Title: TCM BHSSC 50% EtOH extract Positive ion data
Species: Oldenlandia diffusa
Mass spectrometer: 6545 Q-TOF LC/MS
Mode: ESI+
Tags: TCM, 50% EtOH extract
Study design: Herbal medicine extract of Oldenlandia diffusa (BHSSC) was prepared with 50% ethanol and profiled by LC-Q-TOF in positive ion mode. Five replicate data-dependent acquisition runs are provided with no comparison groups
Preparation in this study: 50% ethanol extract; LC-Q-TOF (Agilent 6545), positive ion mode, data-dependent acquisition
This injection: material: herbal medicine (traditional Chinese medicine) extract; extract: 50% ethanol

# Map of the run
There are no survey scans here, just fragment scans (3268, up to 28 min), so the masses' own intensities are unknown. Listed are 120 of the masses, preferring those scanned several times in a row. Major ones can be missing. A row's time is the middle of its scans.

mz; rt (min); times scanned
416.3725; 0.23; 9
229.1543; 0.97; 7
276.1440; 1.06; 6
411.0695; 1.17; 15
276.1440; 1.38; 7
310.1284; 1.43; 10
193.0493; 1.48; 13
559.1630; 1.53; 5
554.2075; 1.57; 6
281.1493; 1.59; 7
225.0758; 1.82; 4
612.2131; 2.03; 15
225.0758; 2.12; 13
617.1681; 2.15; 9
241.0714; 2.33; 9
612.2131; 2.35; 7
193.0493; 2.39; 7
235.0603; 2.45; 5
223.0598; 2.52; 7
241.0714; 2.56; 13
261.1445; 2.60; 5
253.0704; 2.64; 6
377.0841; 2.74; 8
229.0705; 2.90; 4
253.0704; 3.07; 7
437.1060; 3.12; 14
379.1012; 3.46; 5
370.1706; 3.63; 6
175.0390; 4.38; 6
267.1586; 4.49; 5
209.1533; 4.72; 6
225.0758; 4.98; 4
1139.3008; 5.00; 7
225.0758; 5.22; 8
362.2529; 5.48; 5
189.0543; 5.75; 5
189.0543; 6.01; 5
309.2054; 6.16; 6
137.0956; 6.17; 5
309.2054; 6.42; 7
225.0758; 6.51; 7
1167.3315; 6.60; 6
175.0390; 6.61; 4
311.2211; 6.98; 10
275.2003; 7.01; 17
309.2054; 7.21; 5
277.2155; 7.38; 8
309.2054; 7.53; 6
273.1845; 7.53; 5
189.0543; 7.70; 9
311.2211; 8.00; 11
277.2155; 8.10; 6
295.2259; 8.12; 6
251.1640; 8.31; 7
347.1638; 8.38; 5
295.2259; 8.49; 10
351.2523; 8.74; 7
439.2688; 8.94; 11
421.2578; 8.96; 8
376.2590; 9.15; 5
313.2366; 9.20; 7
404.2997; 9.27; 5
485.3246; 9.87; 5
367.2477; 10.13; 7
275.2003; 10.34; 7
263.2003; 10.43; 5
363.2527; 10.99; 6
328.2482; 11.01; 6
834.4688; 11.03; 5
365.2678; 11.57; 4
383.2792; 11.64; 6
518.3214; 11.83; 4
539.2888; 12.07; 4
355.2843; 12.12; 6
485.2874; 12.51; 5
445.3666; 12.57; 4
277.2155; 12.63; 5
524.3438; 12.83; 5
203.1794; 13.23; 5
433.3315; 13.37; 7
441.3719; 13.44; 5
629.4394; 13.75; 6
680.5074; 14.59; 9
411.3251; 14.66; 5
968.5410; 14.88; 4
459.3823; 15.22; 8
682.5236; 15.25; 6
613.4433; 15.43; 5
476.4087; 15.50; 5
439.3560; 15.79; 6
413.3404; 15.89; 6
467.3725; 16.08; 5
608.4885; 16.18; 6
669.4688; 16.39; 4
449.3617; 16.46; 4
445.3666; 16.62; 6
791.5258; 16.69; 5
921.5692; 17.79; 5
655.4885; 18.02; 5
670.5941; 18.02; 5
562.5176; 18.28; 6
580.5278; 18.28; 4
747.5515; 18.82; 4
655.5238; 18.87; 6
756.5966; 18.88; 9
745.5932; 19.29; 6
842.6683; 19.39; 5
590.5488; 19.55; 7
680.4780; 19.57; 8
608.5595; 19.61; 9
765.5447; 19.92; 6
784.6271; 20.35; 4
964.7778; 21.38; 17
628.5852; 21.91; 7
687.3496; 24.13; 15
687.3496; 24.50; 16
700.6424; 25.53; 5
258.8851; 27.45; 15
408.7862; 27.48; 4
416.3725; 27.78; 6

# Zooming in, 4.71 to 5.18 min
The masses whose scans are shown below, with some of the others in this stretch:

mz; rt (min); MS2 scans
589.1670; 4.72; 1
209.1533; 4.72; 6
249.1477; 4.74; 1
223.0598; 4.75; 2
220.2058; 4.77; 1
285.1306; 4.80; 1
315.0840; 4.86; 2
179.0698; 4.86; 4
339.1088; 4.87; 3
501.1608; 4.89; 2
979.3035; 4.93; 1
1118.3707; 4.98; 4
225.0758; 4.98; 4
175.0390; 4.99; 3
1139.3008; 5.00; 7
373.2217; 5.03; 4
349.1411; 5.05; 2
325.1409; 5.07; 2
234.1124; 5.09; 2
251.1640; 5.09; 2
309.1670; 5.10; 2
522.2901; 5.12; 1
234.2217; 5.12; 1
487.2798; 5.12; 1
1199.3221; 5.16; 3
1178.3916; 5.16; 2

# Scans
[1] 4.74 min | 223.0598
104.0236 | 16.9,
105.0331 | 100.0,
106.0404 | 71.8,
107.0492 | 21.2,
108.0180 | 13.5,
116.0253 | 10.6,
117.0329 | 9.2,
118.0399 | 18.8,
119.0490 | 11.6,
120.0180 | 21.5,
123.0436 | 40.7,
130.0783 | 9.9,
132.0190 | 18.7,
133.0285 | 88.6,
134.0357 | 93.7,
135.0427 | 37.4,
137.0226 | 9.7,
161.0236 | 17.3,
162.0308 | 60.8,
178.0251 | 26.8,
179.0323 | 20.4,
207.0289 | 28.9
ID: [M+H]+, C11H10O5, c1(OC)cc2ccc(=O)oc2c(OC)c1O, Isofraxidin [level 2] The isomer Fraxidin (COc1cc2ccc(=O)oc2c(O)c1OC) fits about as well.
Peaks: m/z 105.0331 C7H5O+ | m/z 106.0404 C7H6O+• | m/z 107.0492 C7H7O+ | m/z 118.0399 C8H6O+• | m/z 123.0436 C7H7O2+ | m/z 133.0285 C8H5O2+ | m/z 134.0357 C8H6O2+• | m/z 135.0427 C8H7O2+ | m/z 137.0226 C7H5O3+ | m/z 162.0308 C9H6O3+• | m/z 178.0251 C9H6O4+• | m/z 179.0323 C9H7O4+

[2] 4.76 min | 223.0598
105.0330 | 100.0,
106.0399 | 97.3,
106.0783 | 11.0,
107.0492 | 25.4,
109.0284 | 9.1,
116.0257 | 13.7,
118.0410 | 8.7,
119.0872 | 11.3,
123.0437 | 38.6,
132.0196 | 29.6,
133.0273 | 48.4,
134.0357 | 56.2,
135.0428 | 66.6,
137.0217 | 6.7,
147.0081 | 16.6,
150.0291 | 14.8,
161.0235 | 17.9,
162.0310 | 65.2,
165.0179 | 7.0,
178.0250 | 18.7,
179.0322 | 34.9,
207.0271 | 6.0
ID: [M+H]+, C11H10O5, COc1cc2ccc(=O)oc2c(OC)c1O, Isofraxidin [level 2] A positional isomer or stereoisomer could give the same spectrum.
Peaks: m/z 105.0330 C7H5O+ | m/z 106.0399 C7H6O+• | m/z 107.0492 C7H7O+ | m/z 109.0284 C6H5O2+ | m/z 123.0437 C7H7O2+ | m/z 133.0273 C8H5O2+ | m/z 134.0357 C8H6O2+• | m/z 135.0428 C8H7O2+ | m/z 137.0217 C7H5O3+ | m/z 161.0235 C9H5O3+ | m/z 162.0310 C9H6O3+• | m/z 165.0179 C8H5O4+ | m/z 178.0250 C9H6O4+• | m/z 179.0322 C9H7O4+ | m/z 207.0271 C10H7O5+

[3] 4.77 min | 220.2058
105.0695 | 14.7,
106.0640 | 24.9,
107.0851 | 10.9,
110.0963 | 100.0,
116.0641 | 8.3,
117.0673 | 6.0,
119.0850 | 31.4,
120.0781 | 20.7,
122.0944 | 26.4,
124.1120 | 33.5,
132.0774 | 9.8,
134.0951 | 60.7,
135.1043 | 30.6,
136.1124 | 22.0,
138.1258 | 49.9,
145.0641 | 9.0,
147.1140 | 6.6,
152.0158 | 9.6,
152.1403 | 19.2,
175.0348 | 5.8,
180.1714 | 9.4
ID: The ion is C15H26N+. (p = 0.91).
Peaks: m/z 105.0695 C8H9+ | m/z 106.0640 C7H8N+ | m/z 107.0851 C8H11+ | m/z 110.0963 C7H12N+ | m/z 119.0850 C9H11+ | m/z 124.1120 C8H14N+ | m/z 134.0951 C9H12N+ | m/z 135.1043 C9H13N+•

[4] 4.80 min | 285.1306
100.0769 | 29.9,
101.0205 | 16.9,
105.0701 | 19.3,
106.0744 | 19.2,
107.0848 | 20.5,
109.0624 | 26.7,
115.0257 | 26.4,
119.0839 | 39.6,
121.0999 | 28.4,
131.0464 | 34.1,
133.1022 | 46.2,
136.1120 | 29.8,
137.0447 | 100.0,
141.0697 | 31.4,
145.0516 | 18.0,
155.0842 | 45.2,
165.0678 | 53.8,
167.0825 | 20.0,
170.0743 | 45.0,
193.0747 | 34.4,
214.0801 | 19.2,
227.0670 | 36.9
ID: Low-mass fragments fit 155.0842 C12H11+, 141.0697 C11H9+, 137.0447 C5H5N4O+, 136.1120 C9H14N+, 107.0848 C8H11+.

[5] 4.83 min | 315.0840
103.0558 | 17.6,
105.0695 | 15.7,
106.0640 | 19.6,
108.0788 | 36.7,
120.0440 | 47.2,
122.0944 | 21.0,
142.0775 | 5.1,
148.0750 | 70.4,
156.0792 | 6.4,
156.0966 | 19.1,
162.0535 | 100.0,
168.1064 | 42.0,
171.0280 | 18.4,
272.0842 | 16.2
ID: Low-mass fragments fit 171.0280 C7H7O5+, 106.0640 C7H8N+, 105.0695 C8H9+.

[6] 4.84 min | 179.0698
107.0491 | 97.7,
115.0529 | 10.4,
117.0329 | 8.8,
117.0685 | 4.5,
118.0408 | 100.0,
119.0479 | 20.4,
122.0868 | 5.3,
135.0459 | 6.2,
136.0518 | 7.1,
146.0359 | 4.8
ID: C10H11O3+; most likely C10H10O3 as [M+H]+. No structure assigned. (p = 0.95).
Peaks: m/z 107.0491 C7H7O+ | m/z 115.0529 C9H7+ | m/z 117.0329 C8H5O+ | m/z 117.0685 C9H9+ | m/z 118.0408 C8H6O+• | m/z 119.0479 C8H7O+
Ranked candidates for C10H10O3 [M+H]+: Coniferyl aldehyde, COc1cc(C=CC=O)ccc1O (0.13) | not listed (0.87)

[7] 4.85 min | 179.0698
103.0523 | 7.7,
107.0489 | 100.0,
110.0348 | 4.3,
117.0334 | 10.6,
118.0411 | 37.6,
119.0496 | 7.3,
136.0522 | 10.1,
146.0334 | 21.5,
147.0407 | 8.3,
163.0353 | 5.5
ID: Tentative composition C10H11O3+. This spectrum alone may not be enough to confirm it. (p = 0.74).
Peaks: m/z 107.0489 C7H7O+ | m/z 117.0334 C8H5O+ | m/z 118.0411 C8H6O+• | m/z 136.0522 C8H8O2+•
Ranked candidates for C10H10O3 [M+H]+: Methyl 4-hydroxycinnamate, COC(=O)C=Cc1ccc(O)cc1 (0.43) | not listed (0.57)

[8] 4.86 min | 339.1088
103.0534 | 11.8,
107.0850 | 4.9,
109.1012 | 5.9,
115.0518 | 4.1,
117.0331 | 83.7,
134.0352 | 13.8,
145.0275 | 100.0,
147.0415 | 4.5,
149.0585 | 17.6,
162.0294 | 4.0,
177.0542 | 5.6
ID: Low-mass fragments fit 109.1012 C8H13+, 103.0534 C8H7+.

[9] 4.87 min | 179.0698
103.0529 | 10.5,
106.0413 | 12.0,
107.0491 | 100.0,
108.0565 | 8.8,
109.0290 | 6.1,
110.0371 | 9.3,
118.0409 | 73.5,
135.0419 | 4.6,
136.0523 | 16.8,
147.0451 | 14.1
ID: C10H11O3+; most likely C10H10O3 as [M+H]+. No structure assigned. (p = 0.94).
Peaks: m/z 103.0529 C8H7+ | m/z 106.0413 C7H6O+• | m/z 107.0491 C7H7O+ | m/z 118.0409 C8H6O+•
Ranked candidates for C10H10O3 [M+H]+: Coniferyl aldehyde, COc1cc(C=CC=O)ccc1O (0.13) | not listed (0.87)

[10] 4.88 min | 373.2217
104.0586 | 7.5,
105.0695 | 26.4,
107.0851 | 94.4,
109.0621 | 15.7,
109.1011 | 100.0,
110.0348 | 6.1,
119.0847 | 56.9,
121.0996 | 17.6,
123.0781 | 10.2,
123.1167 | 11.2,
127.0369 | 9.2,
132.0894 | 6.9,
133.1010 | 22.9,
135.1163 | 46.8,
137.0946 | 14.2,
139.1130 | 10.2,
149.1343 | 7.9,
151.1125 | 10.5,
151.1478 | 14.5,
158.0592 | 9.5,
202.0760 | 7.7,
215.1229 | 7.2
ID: C19H33O7+; most likely C19H32O7 as [M+H]+. No structure assigned. (p = 0.93).
Peaks: m/z 105.0695 C8H9+ | m/z 107.0851 C8H11+ | m/z 109.1011 C8H13+ | m/z 119.0847 C9H11+ | m/z 123.1167 C9H15+ | m/z 135.1163 C10H15+ | m/z 137.0946 C9H13O+ | m/z 151.1478 C11H19+

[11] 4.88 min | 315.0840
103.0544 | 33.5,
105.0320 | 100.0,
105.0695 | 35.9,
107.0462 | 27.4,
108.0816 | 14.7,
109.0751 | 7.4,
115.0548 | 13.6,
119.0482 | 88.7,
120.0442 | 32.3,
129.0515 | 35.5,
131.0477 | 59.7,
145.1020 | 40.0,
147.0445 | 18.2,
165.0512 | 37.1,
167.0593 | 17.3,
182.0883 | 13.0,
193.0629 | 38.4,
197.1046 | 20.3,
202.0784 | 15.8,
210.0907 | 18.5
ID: Low-mass fragments fit 109.0751 C6H9N2+, 105.0695 C8H9+.

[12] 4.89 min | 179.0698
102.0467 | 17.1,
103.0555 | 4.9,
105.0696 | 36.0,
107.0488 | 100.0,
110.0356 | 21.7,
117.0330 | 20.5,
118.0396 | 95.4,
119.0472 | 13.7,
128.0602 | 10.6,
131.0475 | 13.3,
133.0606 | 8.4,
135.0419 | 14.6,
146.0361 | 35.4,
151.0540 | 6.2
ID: Tentative composition C10H11O3+. This spectrum alone may not be enough to confirm it. (p = 0.76).
Peaks: m/z 102.0467 C8H6+• | m/z 105.0696 C8H9+ | m/z 107.0488 C7H7O+ | m/z 110.0356 C6H6O2+• | m/z 117.0330 C8H5O+ | m/z 146.0361 C9H6O2+•

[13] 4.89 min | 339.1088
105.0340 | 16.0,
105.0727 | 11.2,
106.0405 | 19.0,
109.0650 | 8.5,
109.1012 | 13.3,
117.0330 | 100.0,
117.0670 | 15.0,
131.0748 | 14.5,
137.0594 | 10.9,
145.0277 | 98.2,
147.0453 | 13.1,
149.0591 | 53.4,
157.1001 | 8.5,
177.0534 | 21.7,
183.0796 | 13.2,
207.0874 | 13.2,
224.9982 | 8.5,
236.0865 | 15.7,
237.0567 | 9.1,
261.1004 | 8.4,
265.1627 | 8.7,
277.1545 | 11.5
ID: Low-mass fragments fit 157.1001 C12H13+, 137.0594 C8H9O2+, 109.1012 C8H13+.

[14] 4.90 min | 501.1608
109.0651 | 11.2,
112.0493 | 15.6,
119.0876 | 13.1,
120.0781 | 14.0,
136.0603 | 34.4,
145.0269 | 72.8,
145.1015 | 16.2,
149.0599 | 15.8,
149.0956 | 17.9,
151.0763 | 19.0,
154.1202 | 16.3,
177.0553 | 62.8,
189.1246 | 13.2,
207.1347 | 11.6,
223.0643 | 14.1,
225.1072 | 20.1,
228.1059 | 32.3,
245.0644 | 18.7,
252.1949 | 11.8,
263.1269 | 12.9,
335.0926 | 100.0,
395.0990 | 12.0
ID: Neutral losses: C12H20O10 to 177.0553. Low-mass fragments fit 149.0956 C10H13O+.

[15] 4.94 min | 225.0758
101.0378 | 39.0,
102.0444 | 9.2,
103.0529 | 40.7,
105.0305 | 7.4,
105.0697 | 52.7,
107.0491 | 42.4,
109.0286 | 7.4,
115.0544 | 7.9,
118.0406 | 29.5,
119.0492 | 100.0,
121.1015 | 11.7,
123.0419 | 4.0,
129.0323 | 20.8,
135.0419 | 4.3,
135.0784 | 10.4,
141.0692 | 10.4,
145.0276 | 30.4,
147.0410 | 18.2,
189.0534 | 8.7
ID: C11H13O5+; most likely C11H12O5 as [M+H]+. No structure assigned. (p = 0.95).
Peaks: m/z 101.0378 C8H5+ | m/z 103.0529 C8H7+ | m/z 105.0697 C8H9+ | m/z 107.0491 C7H7O+ | m/z 109.0286 C6H5O2+ | m/z 115.0544 C9H7+ | m/z 118.0406 C8H6O+• | m/z 119.0492 C8H7O+ | m/z 129.0323 C9H5O+ | m/z 145.0276 C9H5O2+ | m/z 189.0534 C11H9O3+

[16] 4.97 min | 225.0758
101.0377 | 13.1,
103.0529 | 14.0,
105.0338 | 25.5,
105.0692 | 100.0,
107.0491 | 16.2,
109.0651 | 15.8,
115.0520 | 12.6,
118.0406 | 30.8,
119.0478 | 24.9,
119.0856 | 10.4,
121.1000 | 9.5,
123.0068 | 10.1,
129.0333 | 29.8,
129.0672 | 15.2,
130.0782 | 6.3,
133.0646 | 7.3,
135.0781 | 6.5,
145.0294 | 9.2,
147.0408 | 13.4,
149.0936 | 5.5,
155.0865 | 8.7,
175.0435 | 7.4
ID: Tentative composition C11H13O5+. (p = 0.81).
Peaks: m/z 101.0377 C8H5+ | m/z 103.0529 C8H7+ | m/z 105.0338 C7H5O+ | m/z 105.0692 C8H9+ | m/z 107.0491 C7H7O+ | m/z 109.0651 C7H9O+ | m/z 118.0406 C8H6O+• | m/z 119.0478 C8H7O+ | m/z 119.0856 C9H11+ | m/z 129.0333 C9H5O+ | m/z 133.0646 C9H9O+

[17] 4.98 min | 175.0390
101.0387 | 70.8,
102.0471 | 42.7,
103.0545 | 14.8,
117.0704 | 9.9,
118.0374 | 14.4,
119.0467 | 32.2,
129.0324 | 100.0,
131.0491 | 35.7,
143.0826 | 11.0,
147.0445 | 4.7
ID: The ion is C10H7O3+. (p = 0.98).
Peaks: m/z 101.0387 C8H5+ | m/z 103.0545 C8H7+ | m/z 129.0324 C9H5O+ | m/z 131.0491 C9H7O+

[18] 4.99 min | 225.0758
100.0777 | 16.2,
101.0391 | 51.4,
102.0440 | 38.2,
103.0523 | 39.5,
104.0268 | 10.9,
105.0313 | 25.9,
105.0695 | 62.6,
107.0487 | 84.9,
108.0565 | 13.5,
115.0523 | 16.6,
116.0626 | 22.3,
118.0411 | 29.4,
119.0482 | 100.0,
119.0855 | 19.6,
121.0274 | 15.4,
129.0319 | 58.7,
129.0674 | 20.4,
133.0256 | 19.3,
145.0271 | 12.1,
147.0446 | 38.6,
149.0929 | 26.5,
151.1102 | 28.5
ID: Tentative composition C11H13O5+. This scan alone may not settle the call. (p = 0.80).
Peaks: m/z 105.0695 C8H9+ | m/z 107.0487 C7H7O+ | m/z 108.0565 C7H8O+• | m/z 118.0411 C8H6O+• | m/z 119.0482 C8H7O+ | m/z 119.0855 C9H11+ | m/z 121.0274 C7H5O2+ | m/z 129.0319 C9H5O+ | m/z 145.0271 C9H5O2+

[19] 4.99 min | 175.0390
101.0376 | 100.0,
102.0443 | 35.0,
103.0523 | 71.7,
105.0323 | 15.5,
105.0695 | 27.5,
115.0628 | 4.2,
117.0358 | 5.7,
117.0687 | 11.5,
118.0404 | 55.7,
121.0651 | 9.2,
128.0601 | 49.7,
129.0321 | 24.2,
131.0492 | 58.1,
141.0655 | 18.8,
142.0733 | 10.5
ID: Tentative composition C10H7O3+. This spectrum alone may not be enough to confirm it. (p = 0.67).
Peaks: m/z 101.0376 C8H5+ | m/z 105.0323 C7H5O+ | m/z 118.0404 C8H6O+• | m/z 129.0321 C9H5O+ | m/z 131.0492 C9H7O+

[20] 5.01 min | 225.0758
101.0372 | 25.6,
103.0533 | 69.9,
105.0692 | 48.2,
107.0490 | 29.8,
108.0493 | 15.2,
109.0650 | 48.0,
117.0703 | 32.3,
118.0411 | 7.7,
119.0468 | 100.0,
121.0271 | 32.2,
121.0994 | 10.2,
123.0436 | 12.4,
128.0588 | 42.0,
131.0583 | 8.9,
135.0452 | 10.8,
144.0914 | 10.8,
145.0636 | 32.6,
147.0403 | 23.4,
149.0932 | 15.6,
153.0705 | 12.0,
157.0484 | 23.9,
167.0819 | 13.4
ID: C11H13O5+; most likely C11H12O5 as [M+H]+. No structure assigned. This scan alone may not settle the call. (p = 0.91).
Peaks: m/z 101.0372 C8H5+ | m/z 103.0533 C8H7+ | m/z 105.0692 C8H9+ | m/z 107.0490 C7H7O+ | m/z 109.0650 C7H9O+ | m/z 121.0271 C7H5O2+ | m/z 123.0436 C7H7O2+ | m/z 145.0636 C10H9O+ | m/z 157.0484 C7H9O4+

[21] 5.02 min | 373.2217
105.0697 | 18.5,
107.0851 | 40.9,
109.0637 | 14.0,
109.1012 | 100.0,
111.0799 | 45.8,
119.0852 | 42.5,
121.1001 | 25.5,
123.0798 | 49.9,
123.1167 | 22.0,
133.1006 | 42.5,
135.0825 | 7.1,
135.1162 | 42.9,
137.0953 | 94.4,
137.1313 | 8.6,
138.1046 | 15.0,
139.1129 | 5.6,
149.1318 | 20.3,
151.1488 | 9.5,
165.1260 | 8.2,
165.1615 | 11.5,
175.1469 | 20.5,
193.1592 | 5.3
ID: C19H33O7+; most likely C19H32O7 as [M+H]+. No structure assigned. (p = 0.94).
Peaks: m/z 105.0697 C8H9+ | m/z 107.0851 C8H11+ | m/z 109.0637 C7H9O+ | m/z 109.1012 C8H13+ | m/z 111.0799 C7H11O+ | m/z 119.0852 C9H11+ | m/z 123.0798 C8H11O+ | m/z 123.1167 C9H15+ | m/z 135.1162 C10H15+ | m/z 137.0953 C9H13O+ | m/z 137.1313 C10H17+ | m/z 149.1318 C11H17+ | m/z 165.1260 C11H17O+ | m/z 175.1469 C13H19+

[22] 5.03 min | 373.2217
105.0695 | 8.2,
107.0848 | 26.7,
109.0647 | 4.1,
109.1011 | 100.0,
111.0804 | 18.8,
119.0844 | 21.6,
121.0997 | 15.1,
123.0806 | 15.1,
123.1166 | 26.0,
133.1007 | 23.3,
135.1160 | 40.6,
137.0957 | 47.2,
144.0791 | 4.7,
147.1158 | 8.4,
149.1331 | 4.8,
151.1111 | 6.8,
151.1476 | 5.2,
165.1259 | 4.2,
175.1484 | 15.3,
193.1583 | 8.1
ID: C19H33O7+; most likely C19H32O7 as [M+H]+. No structure assigned. (p = 0.94).
Peaks: m/z 105.0695 C8H9+ | m/z 107.0848 C8H11+ | m/z 109.0647 C7H9O+ | m/z 109.1011 C8H13+ | m/z 111.0804 C7H11O+ | m/z 119.0844 C9H11+ | m/z 123.0806 C8H11O+ | m/z 123.1166 C9H15+ | m/z 135.1160 C10H15+ | m/z 137.0957 C9H13O+ | m/z 147.1158 C11H15+ | m/z 151.1111 C10H15O+ | m/z 151.1476 C11H19+ | m/z 165.1259 C11H17O+ | m/z 193.1583 C13H21O+

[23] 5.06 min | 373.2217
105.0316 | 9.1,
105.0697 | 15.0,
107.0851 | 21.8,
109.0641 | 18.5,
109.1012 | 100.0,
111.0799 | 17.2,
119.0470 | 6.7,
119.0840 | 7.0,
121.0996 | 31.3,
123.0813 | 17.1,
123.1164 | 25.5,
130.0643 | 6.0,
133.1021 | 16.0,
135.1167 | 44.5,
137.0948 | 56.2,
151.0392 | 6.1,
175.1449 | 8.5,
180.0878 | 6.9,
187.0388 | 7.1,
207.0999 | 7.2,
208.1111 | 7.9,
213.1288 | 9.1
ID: C19H33O7+; most likely C19H32O7 as [M+H]+. No structure assigned. (p = 0.92).
Peaks: m/z 105.0697 C8H9+ | m/z 107.0851 C8H11+ | m/z 109.0641 C7H9O+ | m/z 109.1012 C8H13+ | m/z 111.0799 C7H11O+ | m/z 119.0840 C9H11+ | m/z 123.1164 C9H15+ | m/z 135.1167 C10H15+ | m/z 137.0948 C9H13O+ | m/z 151.0392 C8H7O3+ | m/z 187.0388 C11H7O3+

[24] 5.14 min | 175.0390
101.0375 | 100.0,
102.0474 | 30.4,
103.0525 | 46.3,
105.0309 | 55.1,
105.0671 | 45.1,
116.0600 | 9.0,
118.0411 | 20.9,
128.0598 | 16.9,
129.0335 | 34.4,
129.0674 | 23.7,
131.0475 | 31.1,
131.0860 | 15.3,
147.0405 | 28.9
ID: Tentative composition C10H7O3+. This spectrum alone may not be enough to confirm it.

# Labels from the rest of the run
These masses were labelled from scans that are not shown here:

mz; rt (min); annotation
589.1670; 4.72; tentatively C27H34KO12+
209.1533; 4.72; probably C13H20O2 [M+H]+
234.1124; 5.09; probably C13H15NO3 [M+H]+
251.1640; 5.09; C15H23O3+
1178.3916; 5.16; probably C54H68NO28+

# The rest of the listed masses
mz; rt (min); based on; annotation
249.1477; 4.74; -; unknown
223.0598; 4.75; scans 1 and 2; putatively Isofraxidin or an isomer, C11H10O5 [M+H]+
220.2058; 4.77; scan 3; C15H26N+
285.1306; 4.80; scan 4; unknown
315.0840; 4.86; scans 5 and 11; unknown
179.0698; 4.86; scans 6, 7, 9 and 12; probably C10H10O3 [M+H]+
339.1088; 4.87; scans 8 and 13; unknown
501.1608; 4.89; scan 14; unknown
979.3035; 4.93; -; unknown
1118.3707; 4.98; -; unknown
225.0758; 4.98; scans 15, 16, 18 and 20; probably C11H12O5 [M+H]+
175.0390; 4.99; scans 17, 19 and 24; C10H7O3+
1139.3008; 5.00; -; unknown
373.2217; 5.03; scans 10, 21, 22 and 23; probably C19H32O7 [M+H]+
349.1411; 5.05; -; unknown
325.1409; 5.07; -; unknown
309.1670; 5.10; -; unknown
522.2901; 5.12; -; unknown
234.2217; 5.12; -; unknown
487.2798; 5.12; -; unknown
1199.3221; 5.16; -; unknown